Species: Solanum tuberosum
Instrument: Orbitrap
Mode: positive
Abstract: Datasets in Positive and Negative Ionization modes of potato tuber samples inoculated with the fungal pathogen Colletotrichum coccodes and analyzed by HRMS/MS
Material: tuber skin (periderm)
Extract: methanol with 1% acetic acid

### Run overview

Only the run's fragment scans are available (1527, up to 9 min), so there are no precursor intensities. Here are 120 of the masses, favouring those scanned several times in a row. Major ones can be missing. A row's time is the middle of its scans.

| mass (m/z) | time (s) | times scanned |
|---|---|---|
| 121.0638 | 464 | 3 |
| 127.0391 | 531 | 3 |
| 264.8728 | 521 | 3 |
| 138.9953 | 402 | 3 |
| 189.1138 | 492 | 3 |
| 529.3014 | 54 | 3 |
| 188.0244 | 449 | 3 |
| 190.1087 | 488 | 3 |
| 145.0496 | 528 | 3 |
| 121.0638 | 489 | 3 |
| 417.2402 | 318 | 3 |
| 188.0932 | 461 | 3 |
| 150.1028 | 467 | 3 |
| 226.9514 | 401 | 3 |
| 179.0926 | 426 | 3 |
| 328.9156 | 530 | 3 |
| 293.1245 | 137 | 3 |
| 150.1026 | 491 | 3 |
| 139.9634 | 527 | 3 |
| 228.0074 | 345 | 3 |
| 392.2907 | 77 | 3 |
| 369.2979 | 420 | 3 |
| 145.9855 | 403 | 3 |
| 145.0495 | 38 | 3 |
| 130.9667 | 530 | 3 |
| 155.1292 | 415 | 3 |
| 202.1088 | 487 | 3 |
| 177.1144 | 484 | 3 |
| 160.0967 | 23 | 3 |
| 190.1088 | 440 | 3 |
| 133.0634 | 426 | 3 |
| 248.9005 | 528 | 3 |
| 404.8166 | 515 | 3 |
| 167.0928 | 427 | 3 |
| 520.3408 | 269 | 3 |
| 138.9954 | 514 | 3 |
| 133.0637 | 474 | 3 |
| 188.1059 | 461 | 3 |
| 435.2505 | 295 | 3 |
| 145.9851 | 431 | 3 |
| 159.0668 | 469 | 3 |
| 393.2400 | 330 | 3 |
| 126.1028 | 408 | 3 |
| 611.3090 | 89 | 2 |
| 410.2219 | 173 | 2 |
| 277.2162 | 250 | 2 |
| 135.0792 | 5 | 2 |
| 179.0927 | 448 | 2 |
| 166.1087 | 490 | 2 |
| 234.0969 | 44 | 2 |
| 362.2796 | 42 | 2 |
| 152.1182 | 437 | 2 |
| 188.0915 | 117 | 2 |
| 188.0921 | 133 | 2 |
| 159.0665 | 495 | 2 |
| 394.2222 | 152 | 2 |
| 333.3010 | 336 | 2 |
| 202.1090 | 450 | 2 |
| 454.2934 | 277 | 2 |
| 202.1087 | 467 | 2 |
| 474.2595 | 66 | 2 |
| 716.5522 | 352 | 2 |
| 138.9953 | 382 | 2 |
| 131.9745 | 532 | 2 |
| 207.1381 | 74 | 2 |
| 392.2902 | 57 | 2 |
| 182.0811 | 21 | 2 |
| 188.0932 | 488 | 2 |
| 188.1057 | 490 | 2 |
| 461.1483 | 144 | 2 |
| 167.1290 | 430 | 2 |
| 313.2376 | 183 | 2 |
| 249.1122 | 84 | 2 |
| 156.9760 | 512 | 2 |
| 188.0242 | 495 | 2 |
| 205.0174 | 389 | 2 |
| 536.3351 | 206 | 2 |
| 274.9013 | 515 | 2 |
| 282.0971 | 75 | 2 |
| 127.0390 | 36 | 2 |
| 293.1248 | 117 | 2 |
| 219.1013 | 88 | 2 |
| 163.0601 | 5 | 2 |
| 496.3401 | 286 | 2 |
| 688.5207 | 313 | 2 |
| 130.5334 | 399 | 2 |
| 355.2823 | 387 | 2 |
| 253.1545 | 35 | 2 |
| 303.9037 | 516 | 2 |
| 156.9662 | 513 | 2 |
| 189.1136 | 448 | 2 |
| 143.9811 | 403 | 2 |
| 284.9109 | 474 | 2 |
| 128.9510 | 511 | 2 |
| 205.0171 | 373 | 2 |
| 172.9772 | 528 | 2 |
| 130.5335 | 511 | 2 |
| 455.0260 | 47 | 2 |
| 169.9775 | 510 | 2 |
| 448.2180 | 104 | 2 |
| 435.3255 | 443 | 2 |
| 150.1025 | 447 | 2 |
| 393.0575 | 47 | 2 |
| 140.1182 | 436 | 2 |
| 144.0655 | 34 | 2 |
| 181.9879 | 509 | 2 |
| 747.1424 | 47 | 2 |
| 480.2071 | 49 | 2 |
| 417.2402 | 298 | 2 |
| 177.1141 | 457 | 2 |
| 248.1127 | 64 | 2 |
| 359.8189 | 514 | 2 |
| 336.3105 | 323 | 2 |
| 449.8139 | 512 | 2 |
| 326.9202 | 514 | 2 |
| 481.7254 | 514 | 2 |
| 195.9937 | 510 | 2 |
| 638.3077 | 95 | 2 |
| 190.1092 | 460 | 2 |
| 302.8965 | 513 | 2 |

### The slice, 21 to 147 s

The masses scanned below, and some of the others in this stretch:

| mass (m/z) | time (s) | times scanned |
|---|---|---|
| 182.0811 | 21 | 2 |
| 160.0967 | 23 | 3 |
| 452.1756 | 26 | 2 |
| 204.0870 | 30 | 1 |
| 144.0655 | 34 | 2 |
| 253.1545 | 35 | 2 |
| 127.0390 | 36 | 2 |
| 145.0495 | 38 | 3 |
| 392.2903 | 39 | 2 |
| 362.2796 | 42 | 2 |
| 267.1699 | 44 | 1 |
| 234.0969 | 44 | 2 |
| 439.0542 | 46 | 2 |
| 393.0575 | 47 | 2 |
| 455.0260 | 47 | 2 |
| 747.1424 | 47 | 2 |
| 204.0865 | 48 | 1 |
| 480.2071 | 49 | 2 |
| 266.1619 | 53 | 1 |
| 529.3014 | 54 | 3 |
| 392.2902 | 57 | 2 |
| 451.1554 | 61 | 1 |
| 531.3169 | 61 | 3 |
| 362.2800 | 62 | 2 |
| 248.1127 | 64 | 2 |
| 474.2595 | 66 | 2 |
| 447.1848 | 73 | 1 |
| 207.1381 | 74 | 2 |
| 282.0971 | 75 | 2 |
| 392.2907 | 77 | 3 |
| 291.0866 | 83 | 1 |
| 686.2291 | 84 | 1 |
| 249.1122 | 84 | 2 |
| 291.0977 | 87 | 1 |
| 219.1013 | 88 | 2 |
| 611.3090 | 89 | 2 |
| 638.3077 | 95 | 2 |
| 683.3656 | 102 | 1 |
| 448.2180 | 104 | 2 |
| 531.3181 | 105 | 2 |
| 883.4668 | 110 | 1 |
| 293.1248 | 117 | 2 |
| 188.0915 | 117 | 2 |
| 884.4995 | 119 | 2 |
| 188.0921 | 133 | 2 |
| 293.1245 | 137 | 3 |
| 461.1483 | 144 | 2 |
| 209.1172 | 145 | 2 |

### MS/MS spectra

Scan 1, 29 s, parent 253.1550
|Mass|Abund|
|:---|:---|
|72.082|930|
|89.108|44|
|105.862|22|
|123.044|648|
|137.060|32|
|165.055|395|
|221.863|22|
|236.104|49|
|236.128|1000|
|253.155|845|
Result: Likely N-(4-aminobutyl)-3-(3,4-dihydroxyphenyl)propanimidic acid, NCCCCNC(=O)CCc1ccc(O)c(O)c1 (C13H20N2O3, [M+H]+). Confidence 0.77. Likely class: Phenols.
Assigned peaks: 253.155 C13H21N2O3+ (precursor); 236.128 C13H18NO3+; 165.055 C9H9O3+ from *C(=O)CCc1ccc(O)c(O)c1; 123.044 C7H7O2+ from *Cc1ccc(O)c(O)c1; 89.108 C4H13N2+ from *NCCCCN; 72.082 C4H10N+ from *CCCCN
Candidates for C13H20N2O3 [M+H]+, with the chance of each: N-(4-aminobutyl)-3-(3,4-dihydroxyphenyl)propanimidic acid, NCCCCNC(=O)CCc1ccc(O)c(O)c1: 0.77; not listed: 0.23

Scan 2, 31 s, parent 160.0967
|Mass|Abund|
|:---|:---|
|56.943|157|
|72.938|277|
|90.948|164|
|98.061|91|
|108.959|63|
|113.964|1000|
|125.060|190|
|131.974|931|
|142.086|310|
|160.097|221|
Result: Ion formula probably C7H14NO3+. Some main peaks are unassigned, so the spectrum may be mixed.

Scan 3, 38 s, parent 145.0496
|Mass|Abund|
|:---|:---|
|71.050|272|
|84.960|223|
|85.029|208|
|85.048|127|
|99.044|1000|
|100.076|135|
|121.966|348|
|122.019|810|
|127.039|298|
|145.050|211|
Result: Ion formula C6H9O4+; adduct and structure open. This scan alone may not settle the call. Confidence 0.97.
Assigned peaks: 145.050 C6H9O4+ (precursor); 127.039 C6H7O3+; 99.044 C5H7O2+; 85.029 C4H5O2+; 71.050 C4H7O+

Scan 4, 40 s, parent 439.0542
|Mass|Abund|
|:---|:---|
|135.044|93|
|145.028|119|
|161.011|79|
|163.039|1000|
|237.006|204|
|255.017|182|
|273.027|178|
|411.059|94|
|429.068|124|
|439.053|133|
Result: Probably not a sample metabolite as such: calcium adduct ion, CaC17H19O11+. Confidence 0.75.

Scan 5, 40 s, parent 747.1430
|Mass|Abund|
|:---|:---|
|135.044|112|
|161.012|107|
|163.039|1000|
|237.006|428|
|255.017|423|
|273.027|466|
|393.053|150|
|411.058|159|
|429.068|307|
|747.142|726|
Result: Formula candidates: C22H39N2O22S2+ 0.19. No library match.

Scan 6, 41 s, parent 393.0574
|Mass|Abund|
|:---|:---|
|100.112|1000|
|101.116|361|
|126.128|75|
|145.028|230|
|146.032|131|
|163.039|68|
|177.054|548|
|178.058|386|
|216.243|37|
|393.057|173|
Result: By mass alone: 126.128 C8H16N+, 100.112 C6H14N+. Formula candidates: C17H17N2O5S2+ 0.23. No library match.

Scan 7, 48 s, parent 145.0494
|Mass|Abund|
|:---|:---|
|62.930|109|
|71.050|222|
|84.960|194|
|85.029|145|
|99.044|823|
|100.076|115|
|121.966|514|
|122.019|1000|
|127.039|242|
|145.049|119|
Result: Ion formula probably C6H9O4+. Some main peaks are unassigned, so the spectrum may be mixed.

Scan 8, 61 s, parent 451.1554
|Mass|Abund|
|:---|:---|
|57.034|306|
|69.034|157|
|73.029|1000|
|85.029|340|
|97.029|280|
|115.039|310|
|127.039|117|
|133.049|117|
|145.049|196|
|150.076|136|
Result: C17H27N2O12+; most likely C17H23NO12 as [M+NH4]+. No structure assigned. Confidence 0.79.
Assigned peaks: 150.076 C5H12NO4+; 145.049 C6H9O4+; 133.049 C5H9O4+; 127.039 C6H7O3+; 115.039 C5H7O3+; 97.029 C5H5O2+; 85.029 C4H5O2+; 73.029 C3H5O2+; 69.034 C4H5O+; 57.034 C3H5O+
Candidates for C17H23NO12 [M+NH4]+, with the chance of each: O=[N+]([O-])c1ccc(OC2OC(COC3OCC(O)C(O)C3O)C(O)C(O)C2O)cc1: 0.30; O=[N+]([O-])c1ccc(OC2OC(COC3OC(CO)C(O)C3O)C(O)C(O)C2O)cc1: 0.14; O=[N+]([O-])c1ccc(OC2OCC(OC3OC(CO)C(O)C(O)C3O)C(O)C2O)cc1: 0.06; O=[N+]([O-])c1ccc(OC2OCC(O)C(OC3OC(CO)C(O)C(O)C3O)C2O)cc1: 0.03; not listed: 0.47

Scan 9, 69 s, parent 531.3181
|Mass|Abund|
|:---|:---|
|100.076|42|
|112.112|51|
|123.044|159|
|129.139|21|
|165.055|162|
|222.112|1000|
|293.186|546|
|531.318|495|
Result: Likely Kukoamine A, O=C(CCc1ccc(O)c(O)c1)NCCCNCCCCNCCCNC(=O)CCc1ccc(O)c(O)c1 (C28H42N4O6, [M+H]+). Confidence 0.82. Likely class: Phenols.
Assigned peaks: 531.318 C28H43N4O6+ (precursor); 293.186 C16H25N2O3+ from *CCCCNCCCNC(=O)CCc1ccc(O)c(O)c1; 222.112 C12H16NO3+ from *CCCNC(=O)CCc1ccc(O)c(O)c1; 165.055 C9H9O3+ from *C(=O)CCc1ccc(O)c(O)c1; 123.044 C7H7O2+ from *Cc1ccc(O)c(O)c1; 112.112 C7H14N+; 100.076 C5H10NO+
Candidates for C28H42N4O6 [M+H]+, with the chance of each: Kukoamine A, O=C(CCc1ccc(O)c(O)c1)NCCCNCCCCNCCCNC(=O)CCc1ccc(O)c(O)c1: 0.82; Kukoamine B, NCCCN(CCCCNCCCNC(=O)CCc1ccc(O)c(O)c1)C(=O)CCc1ccc(O)c(O)c1: 0.14; not listed: 0.04

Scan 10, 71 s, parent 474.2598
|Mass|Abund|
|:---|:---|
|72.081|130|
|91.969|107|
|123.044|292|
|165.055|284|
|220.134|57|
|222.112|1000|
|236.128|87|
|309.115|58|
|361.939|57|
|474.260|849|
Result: Likely Di-dihydrocaffeoyl spermidine, O=C(CCc1ccc(O)c(O)c1)NCCCCNCCCNC(=O)CCc1ccc(O)c(O)c1 (C25H35N3O6, [M+H]+). Confidence 0.80. Likely class: Phenols.
Assigned peaks: 474.260 C25H36N3O6+ (precursor); 236.128 C13H18NO3+ from *CCCCNC(=O)CCc1ccc(O)c(O)c1; 222.112 C12H16NO3+ from *CCCNC(=O)CCc1ccc(O)c(O)c1; 220.134 C13H18NO2+; 165.055 C9H9O3+ from *C(=O)CCc1ccc(O)c(O)c1; 123.044 C7H7O2+ from *Cc1ccc(O)c(O)c1; 72.081 C4H10N+
Candidates for C25H35N3O6 [M+H]+, with the chance of each: Di-dihydrocaffeoyl spermidine, O=C(CCc1ccc(O)c(O)c1)NCCCCNCCCNC(=O)CCc1ccc(O)c(O)c1: 0.80; NCCCCN(CCCNC(=O)CCc1ccc(O)c(O)c1)C(=O)CCc1ccc(O)c(O)c1: 0.06; NCCCNCCCCN(C(=O)CCc1ccc(O)c(O)c1)C(=O)CCc1ccc(O)c(O)c1: 0.03; NCCCN(CCCCNC(=O)CCc1ccc(O)c(O)c1)C(=O)CCc1ccc(O)c(O)c1: 0.03; not listed: 0.08

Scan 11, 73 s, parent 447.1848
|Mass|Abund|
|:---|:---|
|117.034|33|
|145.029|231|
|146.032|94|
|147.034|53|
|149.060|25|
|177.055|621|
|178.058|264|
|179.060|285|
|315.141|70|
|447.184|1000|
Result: Ion formula probably C20H31O11+. This ion alone may not settle the call. Confidence 0.68.
Assigned peaks: 447.184 C20H31O11+ (precursor); 177.055 C10H9O3+; 145.029 C9H5O2+; 117.034 C8H5O+

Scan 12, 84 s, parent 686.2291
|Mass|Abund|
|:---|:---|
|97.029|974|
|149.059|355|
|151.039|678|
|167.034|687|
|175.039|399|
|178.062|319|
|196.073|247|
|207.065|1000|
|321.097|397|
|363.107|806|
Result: C30H40NO17+; most likely C30H36O17 as [M+NH4]+. No structure assigned. Confidence 0.82.
Assigned peaks: 363.107 C18H19O8+; 321.097 C16H17O7+; 207.065 C11H11O4+; 196.073 C10H12O4+•; 178.062 C10H10O3+•; 175.039 C10H7O3+; 167.034 C8H7O4+; 151.039 C8H7O3+; 149.059 C9H9O2+; 97.029 C5H5O2+
Candidates for C30H36O17 [M+NH4]+, with the chance of each: Tenuifoliside B, COc1cc(C=CC(=O)OC2C(O)C(CO)OC2(CO)OC2OC(COC(=O)c3ccc(O)cc3)C(O)C(O)C2O)cc(OC)c1O: 0.28; not listed: 0.72

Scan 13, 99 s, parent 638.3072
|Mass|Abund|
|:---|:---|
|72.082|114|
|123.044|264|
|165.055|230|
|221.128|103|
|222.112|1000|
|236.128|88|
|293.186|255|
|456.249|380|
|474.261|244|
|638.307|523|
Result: Tentatively O=C(CCc1ccc(O)c(O)c1)NCCCCN(CCCNC(=O)CCc1ccc(O)c(O)c1)C(=O)CCc1ccc(O)c(O)c1 (C34H43N3O9, [M+H]+). Confidence 0.56.
Assigned peaks: 638.307 C34H44N3O9+ (precursor); 474.261 C25H36N3O6+; 456.249 C25H34N3O5+; 293.186 C16H25N2O3+; 236.128 C13H18NO3+; 222.112 C12H16NO3+; 221.128 C12H17N2O2+; 165.055 C9H9O3+; 123.044 C7H7O2+; 72.082 C4H10N+
Candidates for C34H43N3O9 [M+H]+, with the chance of each: O=C(CCc1ccc(O)c(O)c1)NCCCCN(CCCNC(=O)CCc1ccc(O)c(O)c1)C(=O)CCc1ccc(O)c(O)c1: 0.56; O=C(CCc1ccc(O)c(O)c1)NCCCNCCCCN(C(=O)CCc1ccc(O)c(O)c1)C(=O)CCc1ccc(O)c(O)c1 (in silico): 0.03; not listed: 0.41

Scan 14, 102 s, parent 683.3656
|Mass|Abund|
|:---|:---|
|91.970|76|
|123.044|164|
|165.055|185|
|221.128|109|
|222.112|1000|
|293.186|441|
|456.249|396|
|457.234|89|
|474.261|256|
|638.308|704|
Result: Losses from the precursor: C2H7N to 638.308. Formula: undetermined. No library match.

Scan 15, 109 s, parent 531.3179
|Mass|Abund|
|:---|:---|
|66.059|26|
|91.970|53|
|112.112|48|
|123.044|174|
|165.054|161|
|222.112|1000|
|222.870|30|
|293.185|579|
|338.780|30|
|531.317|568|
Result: Likely Kukoamine A, O=C(CCc1ccc(O)c(O)c1)NCCCNCCCCNCCCNC(=O)CCc1ccc(O)c(O)c1 (C28H42N4O6, [M+H]+). Confidence 0.82. Likely class: Phenols.
Assigned peaks: 531.317 C28H43N4O6+ (precursor); 293.185 C16H25N2O3+ from *CCCCNCCCNC(=O)CCc1ccc(O)c(O)c1; 222.112 C12H16NO3+ from *CCCNC(=O)CCc1ccc(O)c(O)c1; 165.054 C9H9O3+ from *C(=O)CCc1ccc(O)c(O)c1; 123.044 C7H7O2+ from *Cc1ccc(O)c(O)c1; 112.112 C7H14N+
Candidates for C28H42N4O6 [M+H]+, with the chance of each: Kukoamine A, O=C(CCc1ccc(O)c(O)c1)NCCCNCCCCNCCCNC(=O)CCc1ccc(O)c(O)c1: 0.82; Kukoamine B, NCCCN(CCCCNCCCNC(=O)CCc1ccc(O)c(O)c1)C(=O)CCc1ccc(O)c(O)c1: 0.14; not listed: 0.04

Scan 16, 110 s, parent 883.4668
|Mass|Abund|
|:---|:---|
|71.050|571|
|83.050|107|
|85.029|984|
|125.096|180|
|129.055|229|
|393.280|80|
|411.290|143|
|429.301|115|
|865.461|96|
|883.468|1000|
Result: Ion formula C45H71O17+; adduct and structure open. This scan alone may not settle the call. Confidence 0.91.
Assigned peaks: 883.468 C45H71O17+ (precursor); 865.461 C45H69O16+; 429.301 C27H41O4+; 411.290 C27H39O3+; 393.280 C27H37O2+; 129.055 C6H9O3+; 125.096 C8H13O+; 85.029 C4H5O2+; 83.050 C5H7O+; 71.050 C4H7O+
Candidates for C45H70O17 [M+H]+, with the chance of each: CC1CCC2(OC1)OC1CC3C4C(=O)C=C5CC(OC6OC(CO)C(OC7OC(C)C(O)C(O)C7O)C(O)C6OC6OC(C)C(O)C(O)C6O)CCC5(C)C4CCC3(C)C1C2C: 0.16; CC1CCC2(OC1)OC1CC3C4CC=C5CC(OC6OC(CO)C(OC7OC(C)C(O)C(O)C7O)C(O)C6OC6OC(C)C(O)C(O)C6O)CCC5(C)C4CC(=O)C3(C)C1C2C: 0.15; CC(C(=O)CCC(C)CO)=C1C(=O)CC2C3CCC4=CC(OC5OC(CO)C(O)C(OC6OC(C)C(O)C(O)C6O)C5OC5OC(C)C(O)C(O)C5O)CCC4(C)C3CCC12C: 0.03; not listed: 0.66

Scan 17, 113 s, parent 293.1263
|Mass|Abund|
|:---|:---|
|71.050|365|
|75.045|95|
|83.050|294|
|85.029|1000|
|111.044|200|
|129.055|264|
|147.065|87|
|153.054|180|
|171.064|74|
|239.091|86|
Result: By mass alone: 85.029 C4H5O2+, 83.050 C5H7O+, 75.045 C3H7O2+, 71.050 C4H7O+. Formula candidates: C13H17N4O4+ 0.42. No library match.

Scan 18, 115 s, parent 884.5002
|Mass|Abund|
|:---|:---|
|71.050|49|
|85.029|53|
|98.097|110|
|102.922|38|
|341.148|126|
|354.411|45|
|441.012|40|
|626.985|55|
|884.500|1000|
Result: Ion formula probably C45H74NO16+. Confidence 0.71. Likely class: Steroids and steroid derivatives.
Assigned peaks: 884.500 C45H74NO16+ (precursor); 354.411 C24H52N+; 341.148 C16H23NO7+•; 98.097 C6H12N+; 85.029 C4H5O2+; 71.050 C4H7O+
Candidates for C45H73NO16 [M+H]+, with the chance of each: CC1CCC2(OC3CC4C5CC=C6CCCCC6(C)C5CCC4(C)C3C2C)N(OC2OC(CO)C(O)C(OC3OC(CO)C(O)C(O)C3OC3OC(C)C(O)C(O)C3O)C2O)C1: 0.10; CC1CCC2C(C)C3C(CC4C5CC=C6CC(OC7OC(CO)C(O)C(OC8OC(CO)C(O)C(O)C8O)C7OC7OC(CO)C(O)C(O)C7O)CCC6(C)C5CCC43C)N2C1: 0.05; CC1CCC2(NC1)OC1CC3C4CC=C5CC(OC6OC(CO)C(OC7OC(CO)C(O)C(O)C7OC7OC(C)C(O)C(O)C7O)C(O)C6O)CCC5(C)C4CCC3(C)C1C2C: 0.03; not listed: 0.82

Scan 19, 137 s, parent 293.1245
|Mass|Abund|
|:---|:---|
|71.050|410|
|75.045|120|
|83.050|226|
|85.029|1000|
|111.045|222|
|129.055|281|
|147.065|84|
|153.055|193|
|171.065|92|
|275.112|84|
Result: Ion formula probably C12H21O8+. This scan alone may not settle the call. Confidence 0.79.
Assigned peaks: 275.112 C12H19O7+; 171.065 C8H11O4+; 153.055 C8H9O3+; 147.065 C6H11O4+; 129.055 C6H9O3+; 111.045 C6H7O2+; 85.029 C4H5O2+; 83.050 C5H7O+; 75.045 C3H7O2+; 71.050 C4H7O+
Candidates for C12H22O9 [M+H-H2O]+, with the chance of each: alpha-Rha-(1->2)-Rha, CC1OC(OC2C(O)OC(C)C(O)C2O)C(O)C(O)C1O: 0.16; CC1OC(OC2C(C)OC(O)C(O)C2O)C(O)C(O)C1O: 0.03; not listed: 0.81

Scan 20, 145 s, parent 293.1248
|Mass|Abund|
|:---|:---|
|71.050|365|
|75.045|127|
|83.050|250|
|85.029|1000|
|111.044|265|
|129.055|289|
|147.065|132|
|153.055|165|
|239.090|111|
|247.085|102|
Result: Ion formula probably C12H21O8+. This scan alone may not settle the call. Confidence 0.60.
Assigned peaks: 239.090 C12H15O5+; 153.055 C8H9O3+; 147.065 C6H11O4+; 129.055 C6H9O3+; 111.044 C6H7O2+; 85.029 C4H5O2+; 83.050 C5H7O+; 75.045 C3H7O2+; 71.050 C4H7O+
Candidates for C12H22O9 [M+H-H2O]+, with the chance of each: alpha-Rha-(1->2)-Rha, CC1OC(OC2C(O)OC(C)C(O)C2O)C(O)C(O)C1O: 0.12; not listed: 0.88

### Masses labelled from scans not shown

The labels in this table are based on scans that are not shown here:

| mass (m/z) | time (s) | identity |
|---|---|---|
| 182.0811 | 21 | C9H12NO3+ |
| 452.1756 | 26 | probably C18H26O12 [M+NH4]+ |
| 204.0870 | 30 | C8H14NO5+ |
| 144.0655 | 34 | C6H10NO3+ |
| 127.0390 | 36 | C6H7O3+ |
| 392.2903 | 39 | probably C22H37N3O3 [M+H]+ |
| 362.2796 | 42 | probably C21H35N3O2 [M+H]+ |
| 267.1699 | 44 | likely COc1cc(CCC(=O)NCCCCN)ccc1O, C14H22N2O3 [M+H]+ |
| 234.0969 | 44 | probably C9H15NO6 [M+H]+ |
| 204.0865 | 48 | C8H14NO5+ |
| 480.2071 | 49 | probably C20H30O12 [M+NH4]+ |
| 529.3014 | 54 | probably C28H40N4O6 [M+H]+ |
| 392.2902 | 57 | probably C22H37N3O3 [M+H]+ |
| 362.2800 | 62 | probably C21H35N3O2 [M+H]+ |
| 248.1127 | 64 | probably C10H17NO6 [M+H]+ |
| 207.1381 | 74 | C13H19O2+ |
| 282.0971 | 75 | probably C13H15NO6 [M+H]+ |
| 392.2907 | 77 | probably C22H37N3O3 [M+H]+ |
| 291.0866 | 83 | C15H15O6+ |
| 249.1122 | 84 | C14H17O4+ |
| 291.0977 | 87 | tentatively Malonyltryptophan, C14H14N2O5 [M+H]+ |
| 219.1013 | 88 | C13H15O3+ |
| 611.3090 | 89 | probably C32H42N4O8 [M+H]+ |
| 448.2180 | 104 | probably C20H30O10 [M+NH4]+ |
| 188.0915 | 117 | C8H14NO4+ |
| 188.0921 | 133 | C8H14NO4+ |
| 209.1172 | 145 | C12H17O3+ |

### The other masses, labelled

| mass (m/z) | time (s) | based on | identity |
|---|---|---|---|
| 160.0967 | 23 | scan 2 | tentatively C7H14NO3+ (the spectrum may be mixed) |
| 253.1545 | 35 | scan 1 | likely N-(4-aminobutyl)-3-(3,4-dihydroxyphenyl)propanimidic acid, C13H20N2O3 [M+H]+ |
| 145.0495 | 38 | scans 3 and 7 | probably C6H9O4+ |
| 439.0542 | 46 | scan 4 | probably a calcium adduct ion |
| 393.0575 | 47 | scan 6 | unknown |
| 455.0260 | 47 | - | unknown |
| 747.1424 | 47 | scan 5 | unknown |
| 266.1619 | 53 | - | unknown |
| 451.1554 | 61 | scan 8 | probably C17H23NO12 [M+NH4]+ |
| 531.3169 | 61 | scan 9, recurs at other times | likely Kukoamine A, C28H42N4O6 [M+H]+ (perhaps background, or a peak's tail) |
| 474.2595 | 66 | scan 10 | likely Di-dihydrocaffeoyl spermidine, C25H35N3O6 [M+H]+ |
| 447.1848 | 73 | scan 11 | tentatively C20H31O11+ |
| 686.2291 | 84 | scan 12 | probably C30H36O17 [M+NH4]+ |
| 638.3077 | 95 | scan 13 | tentatively O=C(CCc1ccc(O)c(O)c1)NCCCCN(CCCNC(=O)CCc1ccc(O)c(O)c1)C(=O)CCc1ccc(O)c(O)c1, C34H43N3O9 [M+H]+ |
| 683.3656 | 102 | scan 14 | unknown |
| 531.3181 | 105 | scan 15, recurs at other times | likely Kukoamine A, C28H42N4O6 [M+H]+ (perhaps background, or a peak's tail) |
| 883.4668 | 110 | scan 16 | probably C45H71O17+ |
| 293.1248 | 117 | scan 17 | unknown |
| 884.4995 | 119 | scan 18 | tentatively C45H74NO16+ |
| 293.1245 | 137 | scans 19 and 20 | tentatively C12H21O8+ |
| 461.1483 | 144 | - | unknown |